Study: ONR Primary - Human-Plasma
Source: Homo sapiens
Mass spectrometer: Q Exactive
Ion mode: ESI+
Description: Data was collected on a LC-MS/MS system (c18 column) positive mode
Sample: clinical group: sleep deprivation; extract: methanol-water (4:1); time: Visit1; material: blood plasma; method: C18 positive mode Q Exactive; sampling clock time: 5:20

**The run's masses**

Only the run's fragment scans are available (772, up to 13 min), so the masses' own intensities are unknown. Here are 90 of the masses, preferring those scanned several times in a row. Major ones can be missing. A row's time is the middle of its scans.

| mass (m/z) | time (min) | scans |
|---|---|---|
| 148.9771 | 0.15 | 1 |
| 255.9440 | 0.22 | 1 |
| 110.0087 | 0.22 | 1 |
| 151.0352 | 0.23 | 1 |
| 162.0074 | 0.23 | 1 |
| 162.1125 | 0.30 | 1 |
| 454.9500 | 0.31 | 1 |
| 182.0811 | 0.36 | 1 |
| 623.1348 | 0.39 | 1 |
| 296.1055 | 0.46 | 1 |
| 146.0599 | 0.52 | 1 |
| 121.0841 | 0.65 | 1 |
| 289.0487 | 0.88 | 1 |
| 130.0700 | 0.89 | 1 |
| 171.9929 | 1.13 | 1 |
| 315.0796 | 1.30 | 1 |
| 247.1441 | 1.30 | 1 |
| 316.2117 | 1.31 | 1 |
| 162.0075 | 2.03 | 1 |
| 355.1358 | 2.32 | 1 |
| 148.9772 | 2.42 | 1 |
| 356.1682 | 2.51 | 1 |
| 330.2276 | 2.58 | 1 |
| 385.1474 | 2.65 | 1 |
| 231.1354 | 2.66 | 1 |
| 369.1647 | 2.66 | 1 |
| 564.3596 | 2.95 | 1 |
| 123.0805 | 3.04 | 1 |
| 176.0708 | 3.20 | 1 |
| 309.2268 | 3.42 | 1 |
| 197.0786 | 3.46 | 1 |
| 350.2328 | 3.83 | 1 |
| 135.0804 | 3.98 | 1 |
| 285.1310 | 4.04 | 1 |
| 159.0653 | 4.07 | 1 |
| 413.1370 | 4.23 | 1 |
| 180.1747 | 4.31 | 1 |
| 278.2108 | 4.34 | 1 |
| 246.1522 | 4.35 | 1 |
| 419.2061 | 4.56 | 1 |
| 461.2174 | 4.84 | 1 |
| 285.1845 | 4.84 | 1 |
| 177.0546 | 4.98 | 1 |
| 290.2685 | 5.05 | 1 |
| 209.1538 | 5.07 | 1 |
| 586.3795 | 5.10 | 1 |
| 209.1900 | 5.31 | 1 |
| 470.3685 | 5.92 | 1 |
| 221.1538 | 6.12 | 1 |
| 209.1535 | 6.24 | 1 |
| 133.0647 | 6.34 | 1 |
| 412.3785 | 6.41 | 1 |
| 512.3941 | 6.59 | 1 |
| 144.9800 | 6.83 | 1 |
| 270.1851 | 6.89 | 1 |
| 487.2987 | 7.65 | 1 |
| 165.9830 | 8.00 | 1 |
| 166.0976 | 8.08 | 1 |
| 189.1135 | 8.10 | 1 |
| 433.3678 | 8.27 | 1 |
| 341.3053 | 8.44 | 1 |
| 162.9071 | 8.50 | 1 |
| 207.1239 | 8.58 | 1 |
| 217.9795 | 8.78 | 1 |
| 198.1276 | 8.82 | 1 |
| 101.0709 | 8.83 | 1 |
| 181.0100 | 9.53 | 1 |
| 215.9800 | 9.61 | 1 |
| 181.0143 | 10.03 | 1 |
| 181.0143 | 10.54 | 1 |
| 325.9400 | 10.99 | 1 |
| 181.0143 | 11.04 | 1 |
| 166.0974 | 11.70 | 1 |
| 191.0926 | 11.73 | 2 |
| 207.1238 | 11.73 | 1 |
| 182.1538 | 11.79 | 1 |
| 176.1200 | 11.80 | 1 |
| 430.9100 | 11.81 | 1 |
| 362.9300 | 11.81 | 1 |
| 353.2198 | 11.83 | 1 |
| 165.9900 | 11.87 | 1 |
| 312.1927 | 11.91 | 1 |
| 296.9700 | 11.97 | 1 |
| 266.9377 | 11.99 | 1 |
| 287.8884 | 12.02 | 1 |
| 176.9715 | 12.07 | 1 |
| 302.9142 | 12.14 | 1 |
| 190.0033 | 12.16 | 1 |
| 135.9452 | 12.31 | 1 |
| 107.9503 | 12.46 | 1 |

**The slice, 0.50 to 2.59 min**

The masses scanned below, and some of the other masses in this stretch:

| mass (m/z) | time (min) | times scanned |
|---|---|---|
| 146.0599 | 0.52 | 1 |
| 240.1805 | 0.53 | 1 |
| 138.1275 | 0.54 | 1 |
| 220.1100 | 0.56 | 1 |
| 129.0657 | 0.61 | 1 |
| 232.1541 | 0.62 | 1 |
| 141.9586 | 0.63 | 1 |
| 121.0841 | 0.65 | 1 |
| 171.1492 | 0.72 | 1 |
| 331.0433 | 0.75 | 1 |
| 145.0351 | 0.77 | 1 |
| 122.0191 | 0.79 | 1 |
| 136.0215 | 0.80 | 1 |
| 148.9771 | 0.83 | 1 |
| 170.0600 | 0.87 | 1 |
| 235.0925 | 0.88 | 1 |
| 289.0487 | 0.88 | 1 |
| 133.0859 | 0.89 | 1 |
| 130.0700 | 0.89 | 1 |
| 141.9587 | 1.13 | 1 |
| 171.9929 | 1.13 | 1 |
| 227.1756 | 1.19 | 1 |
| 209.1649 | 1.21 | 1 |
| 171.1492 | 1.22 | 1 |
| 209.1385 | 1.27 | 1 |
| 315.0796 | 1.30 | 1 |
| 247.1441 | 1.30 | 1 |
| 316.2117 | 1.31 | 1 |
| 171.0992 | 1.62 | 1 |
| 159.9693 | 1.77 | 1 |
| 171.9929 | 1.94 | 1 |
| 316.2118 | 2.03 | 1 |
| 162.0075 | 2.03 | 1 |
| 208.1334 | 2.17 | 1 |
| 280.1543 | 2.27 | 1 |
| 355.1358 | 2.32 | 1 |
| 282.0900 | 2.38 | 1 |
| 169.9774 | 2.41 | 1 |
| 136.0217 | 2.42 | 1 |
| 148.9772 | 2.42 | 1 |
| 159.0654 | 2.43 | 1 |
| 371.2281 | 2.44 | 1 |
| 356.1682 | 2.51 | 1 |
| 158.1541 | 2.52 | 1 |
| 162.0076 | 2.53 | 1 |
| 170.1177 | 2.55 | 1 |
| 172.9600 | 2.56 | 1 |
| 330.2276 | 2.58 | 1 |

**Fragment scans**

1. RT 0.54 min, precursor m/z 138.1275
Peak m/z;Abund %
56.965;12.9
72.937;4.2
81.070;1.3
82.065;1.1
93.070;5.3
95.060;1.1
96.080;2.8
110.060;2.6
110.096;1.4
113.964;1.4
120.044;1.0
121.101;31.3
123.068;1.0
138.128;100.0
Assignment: Ion formula C9H16N+; adduct and structure open.
Annotated peaks: 81.070: C6H9+ | 93.070: C7H9+ | 96.080: C6H10N+ | 110.096: C7H12N+ | 121.101: C9H13+ | 138.128: C9H16N+ (precursor)

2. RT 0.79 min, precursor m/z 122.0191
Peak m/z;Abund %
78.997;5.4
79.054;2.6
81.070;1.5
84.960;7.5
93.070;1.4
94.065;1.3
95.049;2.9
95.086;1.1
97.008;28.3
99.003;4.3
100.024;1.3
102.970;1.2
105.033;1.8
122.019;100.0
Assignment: No formula scored well. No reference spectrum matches.

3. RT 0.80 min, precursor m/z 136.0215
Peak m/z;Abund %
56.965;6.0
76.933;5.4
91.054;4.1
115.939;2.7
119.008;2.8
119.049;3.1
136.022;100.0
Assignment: Reads as inorganic or metal-containing ion. A better scan would help confirm this.

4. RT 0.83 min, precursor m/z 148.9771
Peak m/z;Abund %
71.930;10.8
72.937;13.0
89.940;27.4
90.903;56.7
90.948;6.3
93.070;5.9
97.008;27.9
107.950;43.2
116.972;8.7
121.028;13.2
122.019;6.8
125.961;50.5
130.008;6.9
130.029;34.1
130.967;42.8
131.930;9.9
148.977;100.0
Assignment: Reads as inorganic or metal-containing ion.

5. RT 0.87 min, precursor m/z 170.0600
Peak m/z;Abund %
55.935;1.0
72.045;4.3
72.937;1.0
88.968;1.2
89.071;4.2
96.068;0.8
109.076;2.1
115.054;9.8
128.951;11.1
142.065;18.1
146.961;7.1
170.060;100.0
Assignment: Tentatively Indoleacrylic acid, O=C(O)C=Cc1c[nH]c2ccccc12 (C11H9NO2, [M+H-H2O]+).

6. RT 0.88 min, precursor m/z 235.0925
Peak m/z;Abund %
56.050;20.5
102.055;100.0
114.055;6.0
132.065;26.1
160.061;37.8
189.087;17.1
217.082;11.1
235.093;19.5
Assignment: [M+H]+ of C8H14N2O6, probably Ethylenediaminetriacetic acid, O=C(O)CNCCN(CC(=O)O)CC(=O)O. Likely class: Carboxylic acids and derivatives.
Annotated peaks: 56.050: C3H6N+ | 102.055: C4H8NO2+ | 114.055: C5H8NO2+ | 132.065: C5H10NO3+ | 160.061: C6H10NO4+ | 189.087: C7H13N2O4+ | 217.082: C8H13N2O5+ | 235.093: C8H15N2O6+ (precursor)
Chance of each structure for C8H14N2O6 [M+H]+: Ethylenediaminetriacetic acid, O=C(O)CNCCN(CC(=O)O)CC(=O)O: 71% | not listed: 29%

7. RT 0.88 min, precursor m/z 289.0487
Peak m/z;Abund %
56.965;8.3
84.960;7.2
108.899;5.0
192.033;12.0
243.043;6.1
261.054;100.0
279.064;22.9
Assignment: Ion formula probably C18H9O4+. A better scan would help confirm this.
Annotated peaks: 261.054: C17H9O3+

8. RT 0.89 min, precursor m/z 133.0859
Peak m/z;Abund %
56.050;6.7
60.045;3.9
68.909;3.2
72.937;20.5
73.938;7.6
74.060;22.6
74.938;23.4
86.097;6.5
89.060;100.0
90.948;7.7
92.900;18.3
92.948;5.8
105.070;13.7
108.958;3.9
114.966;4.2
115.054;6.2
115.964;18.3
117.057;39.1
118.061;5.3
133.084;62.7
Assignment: Likely formula C6H12O3 ([M+H]+, ion C6H13O3+).

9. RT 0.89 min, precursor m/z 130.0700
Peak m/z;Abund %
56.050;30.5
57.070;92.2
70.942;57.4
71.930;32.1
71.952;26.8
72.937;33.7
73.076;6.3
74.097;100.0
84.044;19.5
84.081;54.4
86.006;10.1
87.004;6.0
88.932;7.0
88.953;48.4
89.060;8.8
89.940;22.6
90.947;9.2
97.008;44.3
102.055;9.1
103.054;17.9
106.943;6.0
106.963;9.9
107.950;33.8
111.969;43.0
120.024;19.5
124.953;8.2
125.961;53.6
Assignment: Low-mass fragments fit 84.081 C5H10N+, 57.070 C4H9+, 56.050 C3H6N+. Often a marker: 84.081 (lysine or pipecolate immonium); isomers are possible. No formula scored well. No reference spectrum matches.

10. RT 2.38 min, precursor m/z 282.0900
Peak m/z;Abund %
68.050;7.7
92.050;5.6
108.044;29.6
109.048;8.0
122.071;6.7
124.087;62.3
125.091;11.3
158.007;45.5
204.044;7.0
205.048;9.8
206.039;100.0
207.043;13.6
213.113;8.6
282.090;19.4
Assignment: Low-mass fragments fit 124.087 C6H10N3+, 122.071 C6H8N3+, 108.044 C6H6NO+, 92.050 C6H6N+, 68.050 C4H6N+. No formula scored well. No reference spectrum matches.

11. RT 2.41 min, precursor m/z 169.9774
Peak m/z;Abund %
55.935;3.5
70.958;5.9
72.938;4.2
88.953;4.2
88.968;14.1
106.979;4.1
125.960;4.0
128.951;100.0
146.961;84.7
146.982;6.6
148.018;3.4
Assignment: Reads as inorganic or metal-containing ion.

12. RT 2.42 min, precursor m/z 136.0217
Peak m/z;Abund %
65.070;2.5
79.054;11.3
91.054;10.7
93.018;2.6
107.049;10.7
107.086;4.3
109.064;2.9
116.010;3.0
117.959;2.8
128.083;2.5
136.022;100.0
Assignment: No formula scored well. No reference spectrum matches.

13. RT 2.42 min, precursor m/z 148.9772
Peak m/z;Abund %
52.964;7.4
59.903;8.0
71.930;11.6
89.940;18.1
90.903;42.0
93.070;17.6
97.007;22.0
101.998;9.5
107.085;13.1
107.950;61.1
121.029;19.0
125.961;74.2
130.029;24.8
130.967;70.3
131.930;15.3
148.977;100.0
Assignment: Reads as inorganic or metal-containing ion.

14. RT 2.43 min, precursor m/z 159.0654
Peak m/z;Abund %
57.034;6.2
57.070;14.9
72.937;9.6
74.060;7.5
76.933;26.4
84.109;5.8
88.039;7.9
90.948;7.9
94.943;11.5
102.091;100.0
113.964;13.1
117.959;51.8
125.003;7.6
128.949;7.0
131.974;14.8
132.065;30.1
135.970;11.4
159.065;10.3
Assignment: Ion formula probably C7H11O4+. A better scan would help confirm this.

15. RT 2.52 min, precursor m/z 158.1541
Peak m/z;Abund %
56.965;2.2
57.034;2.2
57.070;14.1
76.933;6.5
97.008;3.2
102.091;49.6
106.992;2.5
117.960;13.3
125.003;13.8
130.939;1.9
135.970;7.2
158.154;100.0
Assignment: Likely formula C9H19NO ([M+H]+, ion C9H20NO+).
Annotated peaks: 57.034: C3H5O+ | 57.070: C4H9+ | 102.091: C5H12NO+ | 158.154: C9H20NO+ (precursor)

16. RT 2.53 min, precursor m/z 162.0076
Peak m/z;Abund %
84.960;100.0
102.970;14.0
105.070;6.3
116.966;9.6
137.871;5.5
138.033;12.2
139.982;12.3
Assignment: Reads as inorganic or metal-containing ion.

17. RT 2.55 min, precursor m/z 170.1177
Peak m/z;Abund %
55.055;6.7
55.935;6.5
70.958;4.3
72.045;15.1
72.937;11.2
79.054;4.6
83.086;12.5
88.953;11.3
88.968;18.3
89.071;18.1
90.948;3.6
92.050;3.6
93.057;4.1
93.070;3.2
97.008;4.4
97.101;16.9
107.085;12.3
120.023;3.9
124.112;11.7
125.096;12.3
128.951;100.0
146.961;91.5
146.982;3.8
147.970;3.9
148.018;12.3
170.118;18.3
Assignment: Ion formula C9H16NO2+; adduct and structure open. Much of the strong signal is not assigned to this ion.

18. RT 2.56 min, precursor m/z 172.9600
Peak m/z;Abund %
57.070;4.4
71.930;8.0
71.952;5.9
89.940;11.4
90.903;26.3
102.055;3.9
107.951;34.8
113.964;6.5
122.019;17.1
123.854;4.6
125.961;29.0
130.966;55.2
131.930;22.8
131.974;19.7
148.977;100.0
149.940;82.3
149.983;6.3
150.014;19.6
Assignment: Reads as inorganic or metal-containing ion.

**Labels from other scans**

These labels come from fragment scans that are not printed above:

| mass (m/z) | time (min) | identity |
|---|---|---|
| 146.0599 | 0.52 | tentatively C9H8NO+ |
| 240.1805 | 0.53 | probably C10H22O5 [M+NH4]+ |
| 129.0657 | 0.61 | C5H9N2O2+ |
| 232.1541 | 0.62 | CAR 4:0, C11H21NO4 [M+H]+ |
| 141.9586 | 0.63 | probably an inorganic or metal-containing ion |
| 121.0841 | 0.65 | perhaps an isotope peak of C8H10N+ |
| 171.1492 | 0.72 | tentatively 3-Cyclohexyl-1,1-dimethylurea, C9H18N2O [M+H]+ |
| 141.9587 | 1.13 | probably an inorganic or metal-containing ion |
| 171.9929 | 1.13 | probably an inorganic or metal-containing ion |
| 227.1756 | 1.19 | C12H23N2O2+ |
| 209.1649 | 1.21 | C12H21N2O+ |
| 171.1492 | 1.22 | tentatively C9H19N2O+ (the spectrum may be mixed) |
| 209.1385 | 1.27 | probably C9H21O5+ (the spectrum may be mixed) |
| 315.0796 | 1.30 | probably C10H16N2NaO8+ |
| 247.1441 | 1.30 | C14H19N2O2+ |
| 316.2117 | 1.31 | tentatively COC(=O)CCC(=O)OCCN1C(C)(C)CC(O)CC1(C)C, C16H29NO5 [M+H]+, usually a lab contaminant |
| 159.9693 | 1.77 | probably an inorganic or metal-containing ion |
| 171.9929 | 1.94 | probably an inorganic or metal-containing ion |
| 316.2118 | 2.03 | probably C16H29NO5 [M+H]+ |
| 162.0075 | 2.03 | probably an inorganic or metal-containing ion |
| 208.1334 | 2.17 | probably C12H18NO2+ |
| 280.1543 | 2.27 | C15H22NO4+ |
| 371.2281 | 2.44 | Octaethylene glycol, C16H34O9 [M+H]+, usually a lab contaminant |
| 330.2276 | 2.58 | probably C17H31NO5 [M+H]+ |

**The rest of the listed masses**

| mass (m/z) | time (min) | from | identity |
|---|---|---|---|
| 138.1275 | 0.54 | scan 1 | C9H16N+ |
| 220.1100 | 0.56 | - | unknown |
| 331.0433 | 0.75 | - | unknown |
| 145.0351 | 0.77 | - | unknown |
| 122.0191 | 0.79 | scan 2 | unknown |
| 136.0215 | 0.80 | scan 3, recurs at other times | probably an inorganic or metal-containing ion (perhaps background, or a peak's tail) |
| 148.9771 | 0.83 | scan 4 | probably an inorganic or metal-containing ion |
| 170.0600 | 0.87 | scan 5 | tentatively Indoleacrylic acid, C11H9NO2 [M+H-H2O]+ |
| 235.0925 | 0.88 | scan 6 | likely Ethylenediaminetriacetic acid, C8H14N2O6 [M+H]+ |
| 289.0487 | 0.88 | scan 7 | tentatively C18H9O4+ |
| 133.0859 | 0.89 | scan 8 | probably C6H12O3 [M+H]+ |
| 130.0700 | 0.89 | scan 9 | unknown |
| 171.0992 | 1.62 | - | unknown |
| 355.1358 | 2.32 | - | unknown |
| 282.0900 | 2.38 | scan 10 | unknown |
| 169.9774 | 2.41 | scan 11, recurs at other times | probably an inorganic or metal-containing ion (perhaps background, or a peak's tail) |
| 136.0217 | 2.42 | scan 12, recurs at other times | unknown (perhaps background, or a peak's tail) |
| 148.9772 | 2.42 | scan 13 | probably an inorganic or metal-containing ion |
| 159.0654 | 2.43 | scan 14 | tentatively C7H11O4+ |
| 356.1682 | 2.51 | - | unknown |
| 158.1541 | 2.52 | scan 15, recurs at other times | probably C9H19NO [M+H]+ (perhaps background, or a peak's tail) |
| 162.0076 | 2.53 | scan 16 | probably an inorganic or metal-containing ion |
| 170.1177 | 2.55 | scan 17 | probably C9H16NO2+ (the spectrum may be mixed) |
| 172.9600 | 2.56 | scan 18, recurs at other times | probably an inorganic or metal-containing ion (perhaps background, or a peak's tail) |